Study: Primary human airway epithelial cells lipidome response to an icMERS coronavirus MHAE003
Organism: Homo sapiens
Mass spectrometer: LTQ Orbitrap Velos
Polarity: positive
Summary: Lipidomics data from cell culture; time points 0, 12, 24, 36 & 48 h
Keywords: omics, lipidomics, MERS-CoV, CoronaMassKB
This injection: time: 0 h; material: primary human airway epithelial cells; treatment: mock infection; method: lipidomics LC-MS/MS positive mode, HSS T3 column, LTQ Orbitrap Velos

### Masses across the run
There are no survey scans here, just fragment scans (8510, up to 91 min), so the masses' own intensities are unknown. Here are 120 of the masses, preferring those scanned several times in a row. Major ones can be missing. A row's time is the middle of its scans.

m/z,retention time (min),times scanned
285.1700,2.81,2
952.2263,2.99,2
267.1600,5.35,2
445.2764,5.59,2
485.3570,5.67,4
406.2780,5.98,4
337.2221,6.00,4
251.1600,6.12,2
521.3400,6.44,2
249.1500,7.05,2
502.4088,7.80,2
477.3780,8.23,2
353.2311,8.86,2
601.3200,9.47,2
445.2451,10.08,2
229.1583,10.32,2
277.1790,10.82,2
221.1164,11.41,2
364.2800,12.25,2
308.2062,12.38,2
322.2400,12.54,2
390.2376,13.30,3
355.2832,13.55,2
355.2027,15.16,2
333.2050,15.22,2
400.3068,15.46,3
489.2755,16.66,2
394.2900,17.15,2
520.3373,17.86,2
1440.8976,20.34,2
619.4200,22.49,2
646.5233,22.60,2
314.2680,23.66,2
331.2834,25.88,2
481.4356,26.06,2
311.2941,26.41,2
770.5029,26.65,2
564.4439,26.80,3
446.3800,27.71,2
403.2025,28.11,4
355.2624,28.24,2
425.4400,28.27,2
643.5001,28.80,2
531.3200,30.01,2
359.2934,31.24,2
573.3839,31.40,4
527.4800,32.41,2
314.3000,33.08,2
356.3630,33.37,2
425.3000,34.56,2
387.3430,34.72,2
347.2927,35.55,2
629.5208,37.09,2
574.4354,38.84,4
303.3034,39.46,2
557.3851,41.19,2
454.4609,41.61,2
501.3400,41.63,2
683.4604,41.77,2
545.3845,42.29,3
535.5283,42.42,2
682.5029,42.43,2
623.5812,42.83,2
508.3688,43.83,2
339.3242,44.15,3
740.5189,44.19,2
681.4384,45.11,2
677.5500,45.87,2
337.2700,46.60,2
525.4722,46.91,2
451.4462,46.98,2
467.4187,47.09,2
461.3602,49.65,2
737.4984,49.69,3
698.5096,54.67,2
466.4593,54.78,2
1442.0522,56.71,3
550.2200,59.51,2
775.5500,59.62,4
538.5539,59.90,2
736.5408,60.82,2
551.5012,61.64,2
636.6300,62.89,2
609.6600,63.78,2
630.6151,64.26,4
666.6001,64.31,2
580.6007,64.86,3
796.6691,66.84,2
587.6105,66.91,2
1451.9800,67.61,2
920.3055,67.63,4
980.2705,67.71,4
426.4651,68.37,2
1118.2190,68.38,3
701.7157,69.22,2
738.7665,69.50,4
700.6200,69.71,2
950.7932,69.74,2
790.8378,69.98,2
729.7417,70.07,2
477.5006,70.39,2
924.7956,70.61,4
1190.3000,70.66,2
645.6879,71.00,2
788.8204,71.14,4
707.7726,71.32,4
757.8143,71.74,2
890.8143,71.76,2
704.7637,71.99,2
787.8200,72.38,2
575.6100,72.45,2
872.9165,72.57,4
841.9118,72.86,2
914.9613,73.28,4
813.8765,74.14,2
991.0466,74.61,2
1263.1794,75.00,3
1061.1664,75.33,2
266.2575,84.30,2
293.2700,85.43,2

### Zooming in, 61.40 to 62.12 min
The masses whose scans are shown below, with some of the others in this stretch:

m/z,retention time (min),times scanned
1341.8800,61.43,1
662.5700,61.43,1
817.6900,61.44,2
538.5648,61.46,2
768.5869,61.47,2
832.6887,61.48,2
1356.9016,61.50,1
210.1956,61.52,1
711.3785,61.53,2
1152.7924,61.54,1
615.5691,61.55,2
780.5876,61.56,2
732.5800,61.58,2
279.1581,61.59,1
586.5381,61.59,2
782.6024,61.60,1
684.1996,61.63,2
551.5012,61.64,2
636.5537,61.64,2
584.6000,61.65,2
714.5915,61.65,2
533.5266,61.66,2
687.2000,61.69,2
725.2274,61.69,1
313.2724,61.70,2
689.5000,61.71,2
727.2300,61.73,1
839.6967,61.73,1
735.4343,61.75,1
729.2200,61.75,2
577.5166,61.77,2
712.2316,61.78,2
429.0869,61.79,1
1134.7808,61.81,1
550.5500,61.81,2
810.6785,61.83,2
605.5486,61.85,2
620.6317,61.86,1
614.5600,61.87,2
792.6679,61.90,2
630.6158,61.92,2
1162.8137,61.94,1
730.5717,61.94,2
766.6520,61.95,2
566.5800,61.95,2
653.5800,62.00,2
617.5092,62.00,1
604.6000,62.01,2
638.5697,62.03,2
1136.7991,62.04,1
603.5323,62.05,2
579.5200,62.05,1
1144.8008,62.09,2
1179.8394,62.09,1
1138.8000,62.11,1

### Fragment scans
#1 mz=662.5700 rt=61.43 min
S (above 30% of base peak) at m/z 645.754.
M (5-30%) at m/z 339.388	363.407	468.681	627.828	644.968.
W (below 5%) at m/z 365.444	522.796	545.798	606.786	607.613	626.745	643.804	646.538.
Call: Ion formula C41H76NO5+; adduct and structure open. A better scan would help confirm this. Some main peaks are unassigned, so the spectrum may be mixed.

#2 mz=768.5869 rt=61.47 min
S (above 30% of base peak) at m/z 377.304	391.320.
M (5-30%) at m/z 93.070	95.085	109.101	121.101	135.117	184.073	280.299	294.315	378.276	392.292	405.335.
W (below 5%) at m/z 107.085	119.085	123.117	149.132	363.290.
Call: Ion formula C44H83NO7P+; adduct and structure open.
Peak formulas, by exact mass:
- 93.070 C7H9+
- 95.085 C7H11+
- 107.085 C8H11+
- 109.101 C8H13+
- 121.101 C9H13+
- 135.117 C10H15+
- 184.073 C5H15NO4P+
- 280.299 C19H38N+
- 294.315 C20H40N+
- 377.304 C24H41O3+
- 391.320 C25H43O3+
- 405.335 C26H45O3+

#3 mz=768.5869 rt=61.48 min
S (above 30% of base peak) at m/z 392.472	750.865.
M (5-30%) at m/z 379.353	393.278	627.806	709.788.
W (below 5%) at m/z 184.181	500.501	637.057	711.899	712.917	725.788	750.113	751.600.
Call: Ion formula probably C44H83NO7P+. Some main peaks are unassigned, so the spectrum may be mixed.

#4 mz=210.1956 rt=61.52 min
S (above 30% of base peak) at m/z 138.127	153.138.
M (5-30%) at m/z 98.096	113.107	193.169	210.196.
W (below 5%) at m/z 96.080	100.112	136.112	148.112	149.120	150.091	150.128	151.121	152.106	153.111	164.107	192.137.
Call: Likely formula C12H23N3 ([M+H]+, ion C12H24N3+).
Peak formulas, by exact mass:
- 98.096 C6H12N+ (C6H12N2 lost)
- 113.107 C6H13N2+ (C6H11N lost)
- 138.127 C9H16N+ (C3H8N2 lost)
- 153.138 C9H17N2+ (C3H7N lost)
- 193.169 C12H21N2+ (NH3 lost)
- 210.196 precursor

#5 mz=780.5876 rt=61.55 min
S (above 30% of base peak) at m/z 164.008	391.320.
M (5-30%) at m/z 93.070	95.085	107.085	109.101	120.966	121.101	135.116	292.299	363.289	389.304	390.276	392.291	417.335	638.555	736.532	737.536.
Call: Ion formula C45H83NO7P+; adduct and structure open.
Peak formulas, by exact mass:
- 93.070 C7H9+
- 95.085 C7H11+
- 107.085 C8H11+
- 109.101 C8H13+
- 121.101 C9H13+
- 135.116 C10H15+
- 292.299 C20H38N+
- 363.289 C23H39O3+
- 389.304 C25H41O3+
- 391.320 C25H43O3+
- 392.291 C20H43NO4P+
- 417.335 C27H45O3+
- 737.536 C42H76NO7P+•

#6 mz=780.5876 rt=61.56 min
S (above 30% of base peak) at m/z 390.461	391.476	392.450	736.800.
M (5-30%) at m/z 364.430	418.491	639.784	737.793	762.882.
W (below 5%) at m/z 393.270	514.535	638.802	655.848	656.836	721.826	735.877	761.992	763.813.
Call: Ion formula probably C45H83NO7P+. Some main peaks are unassigned, so the spectrum may be mixed.

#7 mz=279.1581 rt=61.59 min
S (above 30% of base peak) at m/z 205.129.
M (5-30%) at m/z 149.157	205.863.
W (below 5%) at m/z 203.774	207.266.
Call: Ion formula C16H23O4+; adduct and structure open. A better scan would help confirm this. Some main peaks are unassigned, so the spectrum may be mixed.

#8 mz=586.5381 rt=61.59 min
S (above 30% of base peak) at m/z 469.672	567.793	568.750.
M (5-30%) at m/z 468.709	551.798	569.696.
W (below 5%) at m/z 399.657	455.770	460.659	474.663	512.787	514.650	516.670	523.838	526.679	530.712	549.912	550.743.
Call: Ion formula probably C35H72NO5+. A better scan would help confirm this. Some main peaks are unassigned, so the spectrum may be mixed.

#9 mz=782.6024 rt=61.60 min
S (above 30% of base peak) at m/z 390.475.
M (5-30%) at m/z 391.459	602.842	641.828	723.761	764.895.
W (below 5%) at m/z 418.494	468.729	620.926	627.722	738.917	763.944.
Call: Ion formula probably C45H85NO7P+. Some main peaks are unassigned, so the spectrum may be mixed.

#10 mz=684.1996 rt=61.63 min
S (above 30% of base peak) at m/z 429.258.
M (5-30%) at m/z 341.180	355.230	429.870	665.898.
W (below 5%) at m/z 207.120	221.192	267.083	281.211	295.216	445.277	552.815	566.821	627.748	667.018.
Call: Reads as siloxane background ion. A better scan would help confirm this.

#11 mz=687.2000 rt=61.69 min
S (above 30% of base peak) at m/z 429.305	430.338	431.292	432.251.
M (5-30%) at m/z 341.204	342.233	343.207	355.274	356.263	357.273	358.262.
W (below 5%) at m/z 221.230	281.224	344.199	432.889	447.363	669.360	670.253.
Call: Reads as siloxane background ion. A better scan would help confirm this.

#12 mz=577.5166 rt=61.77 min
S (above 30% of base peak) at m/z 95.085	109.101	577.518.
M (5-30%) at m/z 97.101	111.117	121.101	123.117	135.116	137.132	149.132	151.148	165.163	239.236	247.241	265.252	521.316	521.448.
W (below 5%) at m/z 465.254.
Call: Ion formula C37H69O4+; adduct and structure open.
Peak formulas, by exact mass:
- 95.085 C7H11+
- 97.101 C7H13+
- 109.101 C8H13+
- 111.117 C8H15+
- 121.101 C9H13+
- 123.117 C9H15+
- 135.116 C10H15+
- 137.132 C10H17+
- 149.132 C11H17+
- 151.148 C11H19+
- 165.163 C12H21+
- 239.236 C16H31O+
- 247.241 C18H31+
- 265.252 C18H33O+
- 577.518 precursor

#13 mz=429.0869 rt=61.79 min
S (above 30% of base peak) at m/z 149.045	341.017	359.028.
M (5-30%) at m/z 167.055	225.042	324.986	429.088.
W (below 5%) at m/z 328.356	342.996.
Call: Reads as siloxane background ion.

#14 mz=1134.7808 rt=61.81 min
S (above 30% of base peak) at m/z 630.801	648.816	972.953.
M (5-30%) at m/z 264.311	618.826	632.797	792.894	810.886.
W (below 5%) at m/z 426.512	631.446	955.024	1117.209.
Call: Ion formula C60H112NO18+; adduct and structure open. A better scan would help confirm this.

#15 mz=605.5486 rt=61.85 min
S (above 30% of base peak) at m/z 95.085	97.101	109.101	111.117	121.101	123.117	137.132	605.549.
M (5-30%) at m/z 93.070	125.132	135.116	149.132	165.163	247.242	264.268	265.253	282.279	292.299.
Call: Likely formula C39H74O5 ([M+H-H2O]+, ion C39H73O4+).
Peak formulas, by exact mass:
- 93.070 C7H9+
- 95.085 C7H11+
- 97.101 C7H13+
- 109.101 C8H13+
- 111.117 C8H15+
- 121.101 C9H13+
- 123.117 C9H15+
- 125.132 C9H17+
- 135.116 C10H15+
- 137.132 C10H17+
- 149.132 C11H17+
- 165.163 C12H21+
- 247.242 C18H31+
- 265.253 C18H33O+
- 605.549 precursor

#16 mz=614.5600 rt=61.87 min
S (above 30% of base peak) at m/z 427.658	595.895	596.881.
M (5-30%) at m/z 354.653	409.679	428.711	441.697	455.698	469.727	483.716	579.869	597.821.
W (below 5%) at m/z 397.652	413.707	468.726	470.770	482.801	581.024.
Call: Ion formula probably C37H74NO5+. The selected precursor is its M+2 isotope peak.

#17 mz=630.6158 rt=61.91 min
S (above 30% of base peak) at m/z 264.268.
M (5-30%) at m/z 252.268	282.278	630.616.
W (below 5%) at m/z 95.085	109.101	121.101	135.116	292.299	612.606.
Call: ceramide; Cer 18:1;O2/24:1; C42H81NO3; [M+H-H2O]+.
Peak formulas, by exact mass:
- 252.268 C17H34N+
- 264.268 C18H34N+
- 282.278 C18H36NO+
- 612.606 C42H78NO+ (H2O lost)
- 630.616 precursor

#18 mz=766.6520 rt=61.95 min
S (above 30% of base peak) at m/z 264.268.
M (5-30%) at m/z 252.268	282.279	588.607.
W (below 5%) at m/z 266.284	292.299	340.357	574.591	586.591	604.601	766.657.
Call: Likely formula C46H89NO8 ([M+H-H2O]+, ion C46H88NO7+).
Peak formulas, by exact mass:
- 252.268 C17H34N+
- 264.268 C18H34N+
- 282.279 C18H36NO+
- 588.607 C40H78NO+ (C6H10O6 lost)
- 766.657 precursor

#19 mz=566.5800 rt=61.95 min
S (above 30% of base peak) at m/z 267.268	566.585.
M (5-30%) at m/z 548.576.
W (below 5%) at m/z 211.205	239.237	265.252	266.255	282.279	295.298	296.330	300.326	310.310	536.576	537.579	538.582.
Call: Likely formula C37H75NO2 ([M+H]+, ion C37H76NO2+).
Peak formulas, by exact mass:
- 267.268 C18H35O+
- 300.326 C19H42NO+
- 548.576 C37H74NO+ (H2O lost)
- 566.585 precursor

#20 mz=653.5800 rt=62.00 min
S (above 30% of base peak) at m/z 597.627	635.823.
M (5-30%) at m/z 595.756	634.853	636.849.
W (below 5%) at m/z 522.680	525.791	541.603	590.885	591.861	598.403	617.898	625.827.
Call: Reads as inorganic or metal-containing ion. A better scan would help confirm this.

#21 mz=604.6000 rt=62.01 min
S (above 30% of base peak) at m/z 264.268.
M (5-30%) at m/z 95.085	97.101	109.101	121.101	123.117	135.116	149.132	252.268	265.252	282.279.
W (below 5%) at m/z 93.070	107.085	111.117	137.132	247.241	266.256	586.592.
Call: ceramide; Cer 18:1;O2/22:0; C40H79NO3; [M+H-H2O]+.
Peak formulas, by exact mass:
- 95.085 C7H11+
- 97.101 C7H13+
- 109.101 C8H13+
- 111.117 C8H15+
- 121.101 C9H13+
- 123.117 C9H15+
- 135.116 C10H15+
- 149.132 C11H17+
- 247.241 C18H31+
- 252.268 C17H34N+
- 264.268 C18H34N+
- 265.252 C18H33O+
- 282.279 C18H36NO+

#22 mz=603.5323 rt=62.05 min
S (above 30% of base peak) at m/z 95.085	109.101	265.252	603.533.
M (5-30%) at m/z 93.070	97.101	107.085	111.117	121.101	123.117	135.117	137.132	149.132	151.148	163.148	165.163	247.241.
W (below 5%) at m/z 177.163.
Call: Likely formula C39H72O5 ([M+H-H2O]+, ion C39H71O4+).
Peak formulas, by exact mass:
- 93.070 C7H9+
- 95.085 C7H11+
- 97.101 C7H13+
- 107.085 C8H11+
- 109.101 C8H13+
- 111.117 C8H15+
- 121.101 C9H13+
- 123.117 C9H15+
- 135.117 C10H15+
- 137.132 C10H17+
- 149.132 C11H17+
- 151.148 C11H19+
- 163.148 C12H19+
- 165.163 C12H21+
- 177.163 C13H21+
- 247.241 C18H31+
- 265.252 C18H33O+
- 603.533 precursor

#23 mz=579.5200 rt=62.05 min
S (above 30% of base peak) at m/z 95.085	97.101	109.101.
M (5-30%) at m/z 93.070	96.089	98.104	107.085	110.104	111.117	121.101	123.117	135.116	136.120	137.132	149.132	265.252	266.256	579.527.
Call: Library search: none. No confident formula. Low-mass fragments fit 149.132 C11H17+, 137.132 C10H17+, 135.116 C10H15+, 123.117 C9H15+, 121.101 C9H13+, 111.117 C8H15+, 109.101 C8H13+, 107.085 C8H11+, 97.101 C7H13+, 95.085 C7H11+, 93.070 C7H9+.

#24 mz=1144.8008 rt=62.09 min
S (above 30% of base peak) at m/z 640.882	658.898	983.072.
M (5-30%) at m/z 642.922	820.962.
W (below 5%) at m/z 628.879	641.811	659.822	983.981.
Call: Ion formula probably C62H114NO17+. A better scan would help confirm this. Some main peaks are unassigned, so the spectrum may be mixed.

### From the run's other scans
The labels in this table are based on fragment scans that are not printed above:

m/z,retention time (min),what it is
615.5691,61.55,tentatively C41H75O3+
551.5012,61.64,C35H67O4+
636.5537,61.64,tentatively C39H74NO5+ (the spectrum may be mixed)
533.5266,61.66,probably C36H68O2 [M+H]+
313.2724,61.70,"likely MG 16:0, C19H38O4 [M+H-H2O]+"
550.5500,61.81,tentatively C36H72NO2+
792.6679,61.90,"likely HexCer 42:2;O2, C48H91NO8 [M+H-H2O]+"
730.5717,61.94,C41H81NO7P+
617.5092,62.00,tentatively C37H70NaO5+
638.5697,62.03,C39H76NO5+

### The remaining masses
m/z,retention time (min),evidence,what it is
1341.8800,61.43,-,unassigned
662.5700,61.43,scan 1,probably C41H76NO5+ (the spectrum may be mixed)
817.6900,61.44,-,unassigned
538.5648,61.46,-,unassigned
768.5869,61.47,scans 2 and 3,C44H83NO7P+
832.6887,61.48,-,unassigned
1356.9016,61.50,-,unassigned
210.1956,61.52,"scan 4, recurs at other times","probably C12H23N3 [M+H]+ (perhaps background, or a peak's tail)"
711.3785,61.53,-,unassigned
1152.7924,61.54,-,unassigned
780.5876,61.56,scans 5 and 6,C45H83NO7P+
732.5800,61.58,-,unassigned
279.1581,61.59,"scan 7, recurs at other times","probably C16H23O4+ (the spectrum may be mixed) (perhaps background, or a peak's tail)"
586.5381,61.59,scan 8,tentatively C35H72NO5+ (the spectrum may be mixed)
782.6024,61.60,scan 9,tentatively C45H85NO7P+ (the spectrum may be mixed)
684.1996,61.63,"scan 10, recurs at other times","probably a siloxane background ion (perhaps background, or a peak's tail)"
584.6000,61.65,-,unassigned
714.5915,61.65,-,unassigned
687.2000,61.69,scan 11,probably a siloxane background ion
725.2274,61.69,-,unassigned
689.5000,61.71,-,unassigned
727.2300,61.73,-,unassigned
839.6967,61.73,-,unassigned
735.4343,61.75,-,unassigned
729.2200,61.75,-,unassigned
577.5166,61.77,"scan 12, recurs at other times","C37H69O4+ (perhaps background, or a peak's tail)"
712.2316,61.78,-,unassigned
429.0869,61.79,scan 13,probably a siloxane background ion
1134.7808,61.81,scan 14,probably C60H112NO18+
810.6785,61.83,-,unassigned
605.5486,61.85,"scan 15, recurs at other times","probably C39H74O5 [M+H-H2O]+ (perhaps background, or a peak's tail)"
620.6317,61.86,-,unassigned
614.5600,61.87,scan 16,perhaps an isotope peak of C37H74NO5+
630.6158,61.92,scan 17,"Cer 18:1;O2/24:1, C42H81NO3 [M+H-H2O]+"
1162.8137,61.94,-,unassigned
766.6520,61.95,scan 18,probably C46H89NO8 [M+H-H2O]+
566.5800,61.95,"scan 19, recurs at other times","probably C37H75NO2 [M+H]+ (perhaps background, or a peak's tail)"
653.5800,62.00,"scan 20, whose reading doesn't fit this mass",unassigned
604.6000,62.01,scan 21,"Cer 18:1;O2/22:0, C40H79NO3 [M+H-H2O]+"
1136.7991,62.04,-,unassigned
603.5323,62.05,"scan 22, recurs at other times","probably C39H72O5 [M+H-H2O]+ (perhaps background, or a peak's tail)"
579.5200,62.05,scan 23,unassigned
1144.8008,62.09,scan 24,tentatively C62H114NO17+ (the spectrum may be mixed)
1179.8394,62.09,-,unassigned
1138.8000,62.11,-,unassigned